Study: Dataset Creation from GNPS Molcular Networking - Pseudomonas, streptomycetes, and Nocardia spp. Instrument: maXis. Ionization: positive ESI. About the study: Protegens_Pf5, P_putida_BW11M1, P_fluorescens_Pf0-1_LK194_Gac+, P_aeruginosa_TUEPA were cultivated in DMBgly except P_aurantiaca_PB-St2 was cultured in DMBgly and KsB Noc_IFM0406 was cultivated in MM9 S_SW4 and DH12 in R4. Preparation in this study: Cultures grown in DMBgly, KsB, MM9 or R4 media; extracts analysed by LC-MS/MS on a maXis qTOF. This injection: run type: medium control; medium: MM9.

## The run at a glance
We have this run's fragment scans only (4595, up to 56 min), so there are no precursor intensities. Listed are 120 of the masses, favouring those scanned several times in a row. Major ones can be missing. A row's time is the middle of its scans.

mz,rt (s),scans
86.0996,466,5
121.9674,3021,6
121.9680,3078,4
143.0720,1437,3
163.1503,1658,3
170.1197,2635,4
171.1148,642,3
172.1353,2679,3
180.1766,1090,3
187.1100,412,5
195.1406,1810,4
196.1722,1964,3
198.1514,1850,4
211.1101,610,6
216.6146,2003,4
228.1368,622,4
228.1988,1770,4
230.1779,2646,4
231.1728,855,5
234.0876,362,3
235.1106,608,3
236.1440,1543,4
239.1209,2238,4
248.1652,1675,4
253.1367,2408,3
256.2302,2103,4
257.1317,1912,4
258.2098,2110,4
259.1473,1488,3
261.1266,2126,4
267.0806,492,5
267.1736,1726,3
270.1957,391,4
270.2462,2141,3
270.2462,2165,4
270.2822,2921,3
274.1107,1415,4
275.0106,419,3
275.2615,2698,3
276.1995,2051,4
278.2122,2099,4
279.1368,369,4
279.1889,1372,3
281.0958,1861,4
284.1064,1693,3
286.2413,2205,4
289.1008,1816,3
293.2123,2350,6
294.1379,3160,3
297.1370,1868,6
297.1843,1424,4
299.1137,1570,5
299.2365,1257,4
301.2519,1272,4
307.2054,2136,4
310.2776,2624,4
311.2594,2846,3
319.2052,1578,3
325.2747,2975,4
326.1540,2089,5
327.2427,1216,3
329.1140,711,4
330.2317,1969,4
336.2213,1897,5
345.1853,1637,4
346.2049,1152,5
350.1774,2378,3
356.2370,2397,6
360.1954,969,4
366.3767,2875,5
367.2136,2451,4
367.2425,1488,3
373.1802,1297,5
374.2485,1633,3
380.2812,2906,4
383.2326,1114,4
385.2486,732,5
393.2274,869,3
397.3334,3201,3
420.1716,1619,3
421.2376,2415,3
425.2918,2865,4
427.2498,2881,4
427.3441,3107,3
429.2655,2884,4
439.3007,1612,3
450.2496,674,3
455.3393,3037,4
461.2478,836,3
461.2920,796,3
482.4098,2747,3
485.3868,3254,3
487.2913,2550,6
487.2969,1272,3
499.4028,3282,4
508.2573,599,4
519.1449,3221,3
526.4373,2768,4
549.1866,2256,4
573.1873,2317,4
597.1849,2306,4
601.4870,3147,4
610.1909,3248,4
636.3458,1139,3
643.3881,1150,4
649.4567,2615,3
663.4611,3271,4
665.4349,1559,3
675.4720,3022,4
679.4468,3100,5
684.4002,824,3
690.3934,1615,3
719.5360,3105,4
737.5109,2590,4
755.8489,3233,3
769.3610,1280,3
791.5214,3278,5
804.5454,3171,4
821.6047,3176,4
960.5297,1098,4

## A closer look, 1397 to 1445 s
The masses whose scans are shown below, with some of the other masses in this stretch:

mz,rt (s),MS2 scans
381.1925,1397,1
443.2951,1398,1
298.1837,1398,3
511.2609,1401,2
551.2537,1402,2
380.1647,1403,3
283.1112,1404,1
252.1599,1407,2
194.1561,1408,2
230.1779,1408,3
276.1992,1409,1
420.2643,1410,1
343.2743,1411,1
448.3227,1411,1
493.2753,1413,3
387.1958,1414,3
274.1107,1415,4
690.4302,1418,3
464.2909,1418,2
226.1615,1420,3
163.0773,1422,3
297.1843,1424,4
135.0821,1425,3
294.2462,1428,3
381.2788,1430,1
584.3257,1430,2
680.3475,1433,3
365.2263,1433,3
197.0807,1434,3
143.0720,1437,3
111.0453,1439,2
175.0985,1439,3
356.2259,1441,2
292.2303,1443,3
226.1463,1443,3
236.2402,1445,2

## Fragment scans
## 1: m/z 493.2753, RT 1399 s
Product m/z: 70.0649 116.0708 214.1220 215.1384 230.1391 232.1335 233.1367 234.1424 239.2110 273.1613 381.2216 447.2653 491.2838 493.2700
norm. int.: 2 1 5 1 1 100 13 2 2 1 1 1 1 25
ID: Best ion formula, uncertain: C29H37N2O5+.
Fragment ions:
493.2700 C29H37N2O5+ (precursor)
232.1335 C14H18NO2+
214.1220 C14H16NO+

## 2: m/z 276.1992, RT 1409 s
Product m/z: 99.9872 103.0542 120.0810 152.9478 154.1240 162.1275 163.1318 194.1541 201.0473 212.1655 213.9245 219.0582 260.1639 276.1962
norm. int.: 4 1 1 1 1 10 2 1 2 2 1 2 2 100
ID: Best ion formula, uncertain: C17H26NO2+.
Fragment ions:
276.1962 C17H26NO2+ (precursor)
260.1639 C16H22NO2+ (loss of CH4)
212.1655 C12H22NO2+ (loss of C5H4)
194.1541 C12H20NO+ (loss of C5H6O)
162.1275 C11H16N+
120.0810 C8H10N+
103.0542 C8H7+

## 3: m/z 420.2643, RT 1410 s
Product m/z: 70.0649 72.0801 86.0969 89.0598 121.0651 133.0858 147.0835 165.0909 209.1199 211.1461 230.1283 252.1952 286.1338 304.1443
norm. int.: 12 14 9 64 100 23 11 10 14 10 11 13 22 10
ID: Fragments with one fitting formula: 133.0858 C6H13O3+, 121.0651 C8H9O+, 89.0598 C4H9O2+, 86.0969 C5H12N+, 70.0649 C4H8N+. Possible markers: 133.0858 (polyethylene glycol unit), 89.0598 (polyethylene glycol unit).

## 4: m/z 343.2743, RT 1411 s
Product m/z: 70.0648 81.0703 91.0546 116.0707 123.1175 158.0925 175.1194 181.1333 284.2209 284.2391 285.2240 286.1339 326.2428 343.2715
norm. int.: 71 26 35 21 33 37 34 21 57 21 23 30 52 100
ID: Ion C17H35N4O3+, likely [M+H]+ of C17H34N4O3; structure open. Class: Carboxylic acids and derivatives.
Possible structures for C17H34N4O3 [M+H]+ (probability):
0.13 Arg-C11:0, CCCCCCCCCCC(=O)NC(CCCNC(=N)N)C(=O)O (in silico)
0.87 something else
Fragment ions:
343.2715 C17H35N4O3+ (precursor)
181.1333 C10H17N2O+
175.1194 C6H15N4O2+
158.0925 C6H12N3O2+
123.1175 C9H15+
116.0707 C5H10NO2+
91.0546 C7H7+
81.0703 C6H9+
70.0648 C4H8N+

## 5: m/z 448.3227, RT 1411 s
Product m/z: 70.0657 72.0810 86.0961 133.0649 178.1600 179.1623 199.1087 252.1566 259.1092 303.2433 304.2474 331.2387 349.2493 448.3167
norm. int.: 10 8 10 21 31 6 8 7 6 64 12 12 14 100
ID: Fragments with one fitting formula: 86.0961 C5H12N+, 72.0810 C4H10N+, 70.0657 C4H8N+. Possible markers: 86.0961 (leucine or isoleucine immonium), 70.0657 (proline immonium).

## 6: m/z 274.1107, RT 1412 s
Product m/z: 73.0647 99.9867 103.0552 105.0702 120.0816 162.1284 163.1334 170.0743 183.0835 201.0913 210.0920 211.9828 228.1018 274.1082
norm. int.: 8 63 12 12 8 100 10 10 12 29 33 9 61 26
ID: Best ion formula, uncertain: C15H16NO4+.

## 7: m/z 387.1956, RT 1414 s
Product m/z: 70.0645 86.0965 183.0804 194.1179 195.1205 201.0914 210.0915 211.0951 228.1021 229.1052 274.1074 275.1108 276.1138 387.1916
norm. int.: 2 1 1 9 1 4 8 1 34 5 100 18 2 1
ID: Best ion formula, uncertain: C21H27N2O5+.
Fragment ions:
387.1916 C21H27N2O5+ (precursor)
274.1074 C15H16NO4+
228.1021 C14H14NO2+
210.0915 C14H12NO+
201.0914 C13H13O2+
194.1179 C11H16NO2+

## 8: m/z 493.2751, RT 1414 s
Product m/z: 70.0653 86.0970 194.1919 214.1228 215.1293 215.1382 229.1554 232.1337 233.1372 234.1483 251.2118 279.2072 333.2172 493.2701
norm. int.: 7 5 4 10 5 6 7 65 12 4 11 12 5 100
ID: Best ion formula, uncertain: C29H37N2O5+.
Fragment ions:
493.2701 C29H37N2O5+ (precursor)
333.2172 C19H29N2O3+
279.2072 C16H27N2O2+
251.2118 C15H27N2O+
234.1483 C14H20NO2+
232.1337 C14H18NO2+
229.1554 C11H21N2O3+
214.1228 C14H16NO+
86.0970 C5H12N+
70.0653 C4H8N+

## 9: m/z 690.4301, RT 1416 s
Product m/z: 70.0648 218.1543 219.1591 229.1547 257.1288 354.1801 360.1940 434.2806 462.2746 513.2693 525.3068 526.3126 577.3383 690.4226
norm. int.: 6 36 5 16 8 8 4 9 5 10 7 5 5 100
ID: Fragments with one fitting formula: 70.0648 C4H8N+. Possible markers: 70.0648 (proline immonium).

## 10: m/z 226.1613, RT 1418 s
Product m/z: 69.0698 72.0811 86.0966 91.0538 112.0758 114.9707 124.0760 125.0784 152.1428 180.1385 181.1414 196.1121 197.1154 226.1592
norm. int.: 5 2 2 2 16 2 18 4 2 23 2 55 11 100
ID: Best ion formula, uncertain: C16H20N+.

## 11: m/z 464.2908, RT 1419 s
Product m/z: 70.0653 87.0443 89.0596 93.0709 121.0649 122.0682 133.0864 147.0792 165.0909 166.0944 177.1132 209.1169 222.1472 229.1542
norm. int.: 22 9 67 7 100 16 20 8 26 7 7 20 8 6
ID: The ion is C22H42NO9+. Class: Phenol ethers.
Fragment ions:
209.1169 C12H17O3+
177.1132 C8H17O4+
165.0909 C10H13O2+
133.0864 C6H13O3+
121.0649 C8H9O+
93.0709 C7H9+
89.0596 C4H9O2+
87.0443 C4H7O2+

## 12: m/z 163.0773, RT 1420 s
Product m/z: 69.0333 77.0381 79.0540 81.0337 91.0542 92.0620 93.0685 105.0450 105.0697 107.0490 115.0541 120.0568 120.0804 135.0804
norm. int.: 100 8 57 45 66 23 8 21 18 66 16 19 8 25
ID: The ion is C10H11O2+.
Fragment ions:
135.0804 C9H11O+ (loss of CO)
120.0568 C8H8O+•
115.0541 C9H7+ (loss of CH4O2)
107.0490 C7H7O+ (loss of C3H4O)
105.0697 C8H9+ (loss of C2H2O2)
92.0620 C7H8+•
91.0542 C7H7+ (loss of C3H4O2)
81.0337 C5H5O+ (loss of C5H6O)
79.0540 C6H7+ (loss of C4H4O2)
77.0381 C6H5+ (loss of C4H6O2)
69.0333 C4H5O+ (loss of C6H6O)

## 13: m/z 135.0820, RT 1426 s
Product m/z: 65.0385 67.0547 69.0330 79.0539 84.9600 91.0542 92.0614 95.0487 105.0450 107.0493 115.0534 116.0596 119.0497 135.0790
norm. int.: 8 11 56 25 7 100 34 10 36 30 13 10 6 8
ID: The ion is C9H11O+.
Fragment ions:
135.0790 C9H11O+ (precursor)
119.0497 C8H7O+ (loss of CH4)
107.0493 C7H7O+ (loss of C2H4)
95.0487 C6H7O+ (loss of C3H4)
92.0614 C7H8+•
91.0542 C7H7+ (loss of C2H4O)
79.0539 C6H7+ (loss of C3H4O)
69.0330 C4H5O+ (loss of C5H6)
67.0547 C5H7+ (loss of C4H4O)
65.0385 C5H5+ (loss of C4H6O)

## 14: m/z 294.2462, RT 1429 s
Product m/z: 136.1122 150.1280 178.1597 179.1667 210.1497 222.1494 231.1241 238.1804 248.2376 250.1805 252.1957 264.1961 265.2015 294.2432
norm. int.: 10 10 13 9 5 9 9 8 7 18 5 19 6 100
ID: Ion C18H32NO2+, likely [M+H]+ of C18H31NO2; structure open.
Fragment ions:
294.2432 C18H32NO2+ (precursor)
264.1961 C16H26NO2+ (loss of C2H6)
252.1957 C15H26NO2+ (loss of C3H6)
250.1805 C15H24NO2+ (loss of C3H8)
248.2376 C17H30N+ (loss of CH2O2)
238.1804 C14H24NO2+ (loss of C4H8)
222.1494 C13H20NO2+ (loss of C5H12)
210.1497 C12H20NO2+ (loss of C6H12)
178.1597 C12H20N+
150.1280 C10H16N+
136.1122 C9H14N+

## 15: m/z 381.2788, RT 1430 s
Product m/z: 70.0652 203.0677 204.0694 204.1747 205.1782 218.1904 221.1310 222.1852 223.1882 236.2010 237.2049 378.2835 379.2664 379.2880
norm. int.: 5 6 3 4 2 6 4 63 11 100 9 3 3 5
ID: Ion C21H37N2O4+, likely [M+H]+ of C21H36N2O4; structure open.
Fragment ions:
236.2010 C15H26NO+
222.1852 C14H24NO+
218.1904 C15H24N+
70.0652 C4H8N+

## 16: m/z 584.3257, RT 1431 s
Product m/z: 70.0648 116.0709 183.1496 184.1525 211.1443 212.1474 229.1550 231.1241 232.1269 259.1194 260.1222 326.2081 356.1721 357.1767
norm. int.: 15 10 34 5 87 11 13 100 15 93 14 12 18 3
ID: Best ion formula, uncertain: C29H42N7O6+.
Fragment ions:
356.1721 C18H22N5O3+
259.1194 C13H15N4O2+
231.1241 C12H15N4O+
229.1550 C11H21N2O3+
211.1443 C11H19N2O2+
183.1496 C10H19N2O+
116.0709 C5H10NO2+
70.0648 C4H8N+

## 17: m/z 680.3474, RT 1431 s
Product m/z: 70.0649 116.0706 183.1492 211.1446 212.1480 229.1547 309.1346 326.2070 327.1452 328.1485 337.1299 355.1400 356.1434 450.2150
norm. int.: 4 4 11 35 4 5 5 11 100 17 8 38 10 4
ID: Best ion formula, uncertain: C34H46N7O8+.
Fragment ions:
337.1299 C18H17N4O3+
326.2070 C16H28N3O4+
229.1547 C11H21N2O3+
211.1446 C11H19N2O2+
183.1492 C10H19N2O+
116.0706 C5H10NO2+
70.0649 C4H8N+

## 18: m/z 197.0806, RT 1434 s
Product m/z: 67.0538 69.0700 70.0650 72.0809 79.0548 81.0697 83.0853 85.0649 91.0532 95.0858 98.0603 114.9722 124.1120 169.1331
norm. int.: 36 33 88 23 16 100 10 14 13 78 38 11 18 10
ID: Fragments with one fitting formula: 95.0858 C7H11+, 85.0649 C5H9O+, 83.0853 C6H11+, 81.0697 C6H9+, 79.0548 C6H7+, 69.0700 C5H9+, 67.0538 C5H7+.

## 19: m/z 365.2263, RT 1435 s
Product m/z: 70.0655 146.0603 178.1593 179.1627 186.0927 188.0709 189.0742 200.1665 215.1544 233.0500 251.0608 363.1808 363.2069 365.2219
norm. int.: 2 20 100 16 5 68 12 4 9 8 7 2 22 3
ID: The ion is C23H29N2O2+.
Fragment ions:
365.2219 C23H29N2O2+ (precursor)
215.1544 C14H19N2+
188.0709 C11H10NO2+
178.1593 C12H20N+
146.0603 C9H8NO+

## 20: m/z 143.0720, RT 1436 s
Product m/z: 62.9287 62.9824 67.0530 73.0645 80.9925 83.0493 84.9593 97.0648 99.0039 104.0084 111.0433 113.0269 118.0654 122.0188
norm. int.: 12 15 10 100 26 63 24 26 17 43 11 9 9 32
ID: Best ion formula, uncertain: C7H11O3+. This spectrum alone may not be enough to confirm it.
Possible structures for C7H10O3 [M+H]+ (probability):
0.16 4-methoxy-5,5-dimethylfuran-2-one, COC1=CC(=O)OC1(C)C
0.03 5-methoxy-3,5-dimethylfuran-2-one, COC1(C)C=C(C)C(=O)O1
0.81 something else
Fragment ions:
111.0433 C6H7O2+ (loss of CH4O)
97.0648 C6H9O+ (loss of CH2O2)
83.0493 C5H7O+ (loss of C2H4O2)
73.0645 C4H9O+ (loss of C3H2O2)

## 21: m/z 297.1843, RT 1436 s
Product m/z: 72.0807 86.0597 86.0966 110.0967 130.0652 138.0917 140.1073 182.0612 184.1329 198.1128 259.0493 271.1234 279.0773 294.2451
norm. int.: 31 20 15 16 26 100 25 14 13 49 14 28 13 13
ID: Fragments with one fitting formula: 110.0967 C7H12N+, 86.0966 C5H12N+, 86.0597 C4H8NO+, 72.0807 C4H10N+. Possible markers: 86.0966 (leucine or isoleucine immonium). Candidate ion formulas, none certain: C15H25N2O4+, score 0.18.

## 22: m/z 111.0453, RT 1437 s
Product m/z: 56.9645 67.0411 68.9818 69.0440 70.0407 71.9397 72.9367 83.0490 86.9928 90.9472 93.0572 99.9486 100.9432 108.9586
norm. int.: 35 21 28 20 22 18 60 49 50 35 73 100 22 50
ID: Best ion formula, uncertain: C6H7O2+. Some main peaks are unassigned, so the spectrum may be mixed.

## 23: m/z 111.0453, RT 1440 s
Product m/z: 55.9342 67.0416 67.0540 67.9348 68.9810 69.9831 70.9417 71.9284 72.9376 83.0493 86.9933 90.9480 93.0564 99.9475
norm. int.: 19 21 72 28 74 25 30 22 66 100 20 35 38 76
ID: Best ion formula, uncertain: C6H7O2+. May be an in-source fragment. Some main peaks are unassigned, so the spectrum may be mixed.

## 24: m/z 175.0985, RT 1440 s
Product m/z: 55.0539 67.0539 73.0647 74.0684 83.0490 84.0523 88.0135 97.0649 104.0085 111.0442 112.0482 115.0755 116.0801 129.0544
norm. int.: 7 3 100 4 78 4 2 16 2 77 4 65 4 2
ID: Ion C8H15O4+, likely [M+H]+ of C8H14O4; structure open.
Possible structures for C8H14O4 [M+H]+ (probability):
0.44 Dimethyl adipate, COC(=O)CCCCC(=O)OC
0.56 something else
Fragment ions:
115.0755 C6H11O2+ (loss of C2H4O2)
111.0442 C6H7O2+
97.0649 C6H9O+ (loss of C2H6O3)
83.0490 C5H7O+ (loss of C3H8O3)
73.0647 C4H9O+
55.0539 C4H7+

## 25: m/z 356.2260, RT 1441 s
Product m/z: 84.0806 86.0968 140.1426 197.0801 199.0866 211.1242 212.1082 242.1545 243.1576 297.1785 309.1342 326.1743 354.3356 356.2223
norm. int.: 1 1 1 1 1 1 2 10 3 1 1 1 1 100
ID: Best ion formula, uncertain: C22H30NO3+.
Fragment ions:
356.2223 C22H30NO3+ (precursor)
326.1743 C20H24NO3+ (loss of C2H6)
242.1545 C16H20NO+
212.1082 C14H14NO+
140.1426 C9H18N+
86.0968 C5H12N+
84.0806 C5H10N+

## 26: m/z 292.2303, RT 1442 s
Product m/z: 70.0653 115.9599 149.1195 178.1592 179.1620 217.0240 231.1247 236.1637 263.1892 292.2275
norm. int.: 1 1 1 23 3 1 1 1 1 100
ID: Best ion formula, uncertain: C18H30NO2+.
Fragment ions:
292.2275 C18H30NO2+ (precursor)
178.1592 C12H20N+

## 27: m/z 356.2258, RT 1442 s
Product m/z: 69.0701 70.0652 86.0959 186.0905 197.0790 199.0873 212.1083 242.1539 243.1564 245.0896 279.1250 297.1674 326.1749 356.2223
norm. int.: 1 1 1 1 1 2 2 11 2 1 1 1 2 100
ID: Best ion formula, uncertain: C22H30NO3+.
Fragment ions:
356.2223 C22H30NO3+ (precursor)
326.1749 C20H24NO3+ (loss of C2H6)
242.1539 C16H20NO+
86.0959 C5H12N+
70.0652 C4H8N+
69.0701 C5H9+

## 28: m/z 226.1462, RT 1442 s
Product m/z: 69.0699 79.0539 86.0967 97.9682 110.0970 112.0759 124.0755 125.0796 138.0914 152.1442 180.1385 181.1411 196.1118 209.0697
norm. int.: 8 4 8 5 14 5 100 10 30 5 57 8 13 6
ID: Ion C12H20NO3+, likely [M+H]+ of C12H19NO3; structure open. Class: Carboxylic acids and derivatives.
Fragment ions:
180.1385 C11H18NO+ (loss of CH2O2)
152.1442 C10H18N+ (loss of C2H2O3)
138.0914 C8H12NO+ (loss of C4H8O2)
124.0755 C7H10NO+
112.0759 C6H10NO+
110.0970 C7H12N+
86.0967 C5H12N+
79.0539 C6H7+
69.0699 C5H9+

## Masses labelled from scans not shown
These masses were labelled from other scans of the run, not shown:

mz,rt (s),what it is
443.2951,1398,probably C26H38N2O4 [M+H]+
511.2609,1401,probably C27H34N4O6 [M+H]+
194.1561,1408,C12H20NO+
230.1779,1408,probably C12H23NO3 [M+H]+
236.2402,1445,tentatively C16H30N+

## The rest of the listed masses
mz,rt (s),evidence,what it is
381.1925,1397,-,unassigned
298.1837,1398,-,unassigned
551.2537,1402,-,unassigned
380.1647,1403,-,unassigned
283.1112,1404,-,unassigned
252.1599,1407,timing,probably [M+Na]+ of the molecule that gives 230.1779 (C12H23NO3)
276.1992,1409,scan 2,tentatively C17H26NO2+
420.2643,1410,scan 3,unassigned
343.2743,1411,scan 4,probably C17H34N4O3 [M+H]+
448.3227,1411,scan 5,unassigned
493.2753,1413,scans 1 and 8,tentatively C29H37N2O5+
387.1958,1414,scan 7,tentatively C21H27N2O5+
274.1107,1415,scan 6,tentatively C15H16NO4+
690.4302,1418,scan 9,unassigned
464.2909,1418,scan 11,C22H42NO9+
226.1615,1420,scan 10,tentatively C16H20N+
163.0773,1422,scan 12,C10H11O2+
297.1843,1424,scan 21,unassigned
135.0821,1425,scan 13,C9H11O+
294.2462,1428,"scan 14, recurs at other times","probably C18H31NO2 [M+H]+ (perhaps background, or a peak's tail)"
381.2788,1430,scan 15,probably C21H36N2O4 [M+H]+
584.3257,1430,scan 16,tentatively C29H42N7O6+
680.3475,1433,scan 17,tentatively C34H46N7O8+
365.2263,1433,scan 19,C23H29N2O2+
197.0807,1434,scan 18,unassigned
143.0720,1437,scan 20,tentatively C7H11O3+
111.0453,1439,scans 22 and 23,tentatively C6H7O2+ (the spectrum may be mixed)
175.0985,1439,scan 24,probably C8H14O4 [M+H]+
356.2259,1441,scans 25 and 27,tentatively C22H30NO3+
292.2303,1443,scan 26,tentatively C18H30NO2+
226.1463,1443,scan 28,probably C12H19NO3 [M+H]+

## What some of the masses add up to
- At 1408 s, 2 masses probably come from one molecule, C12H23NO3: 230.1779 [M+H]+ and 252.1599 [M+Na]+.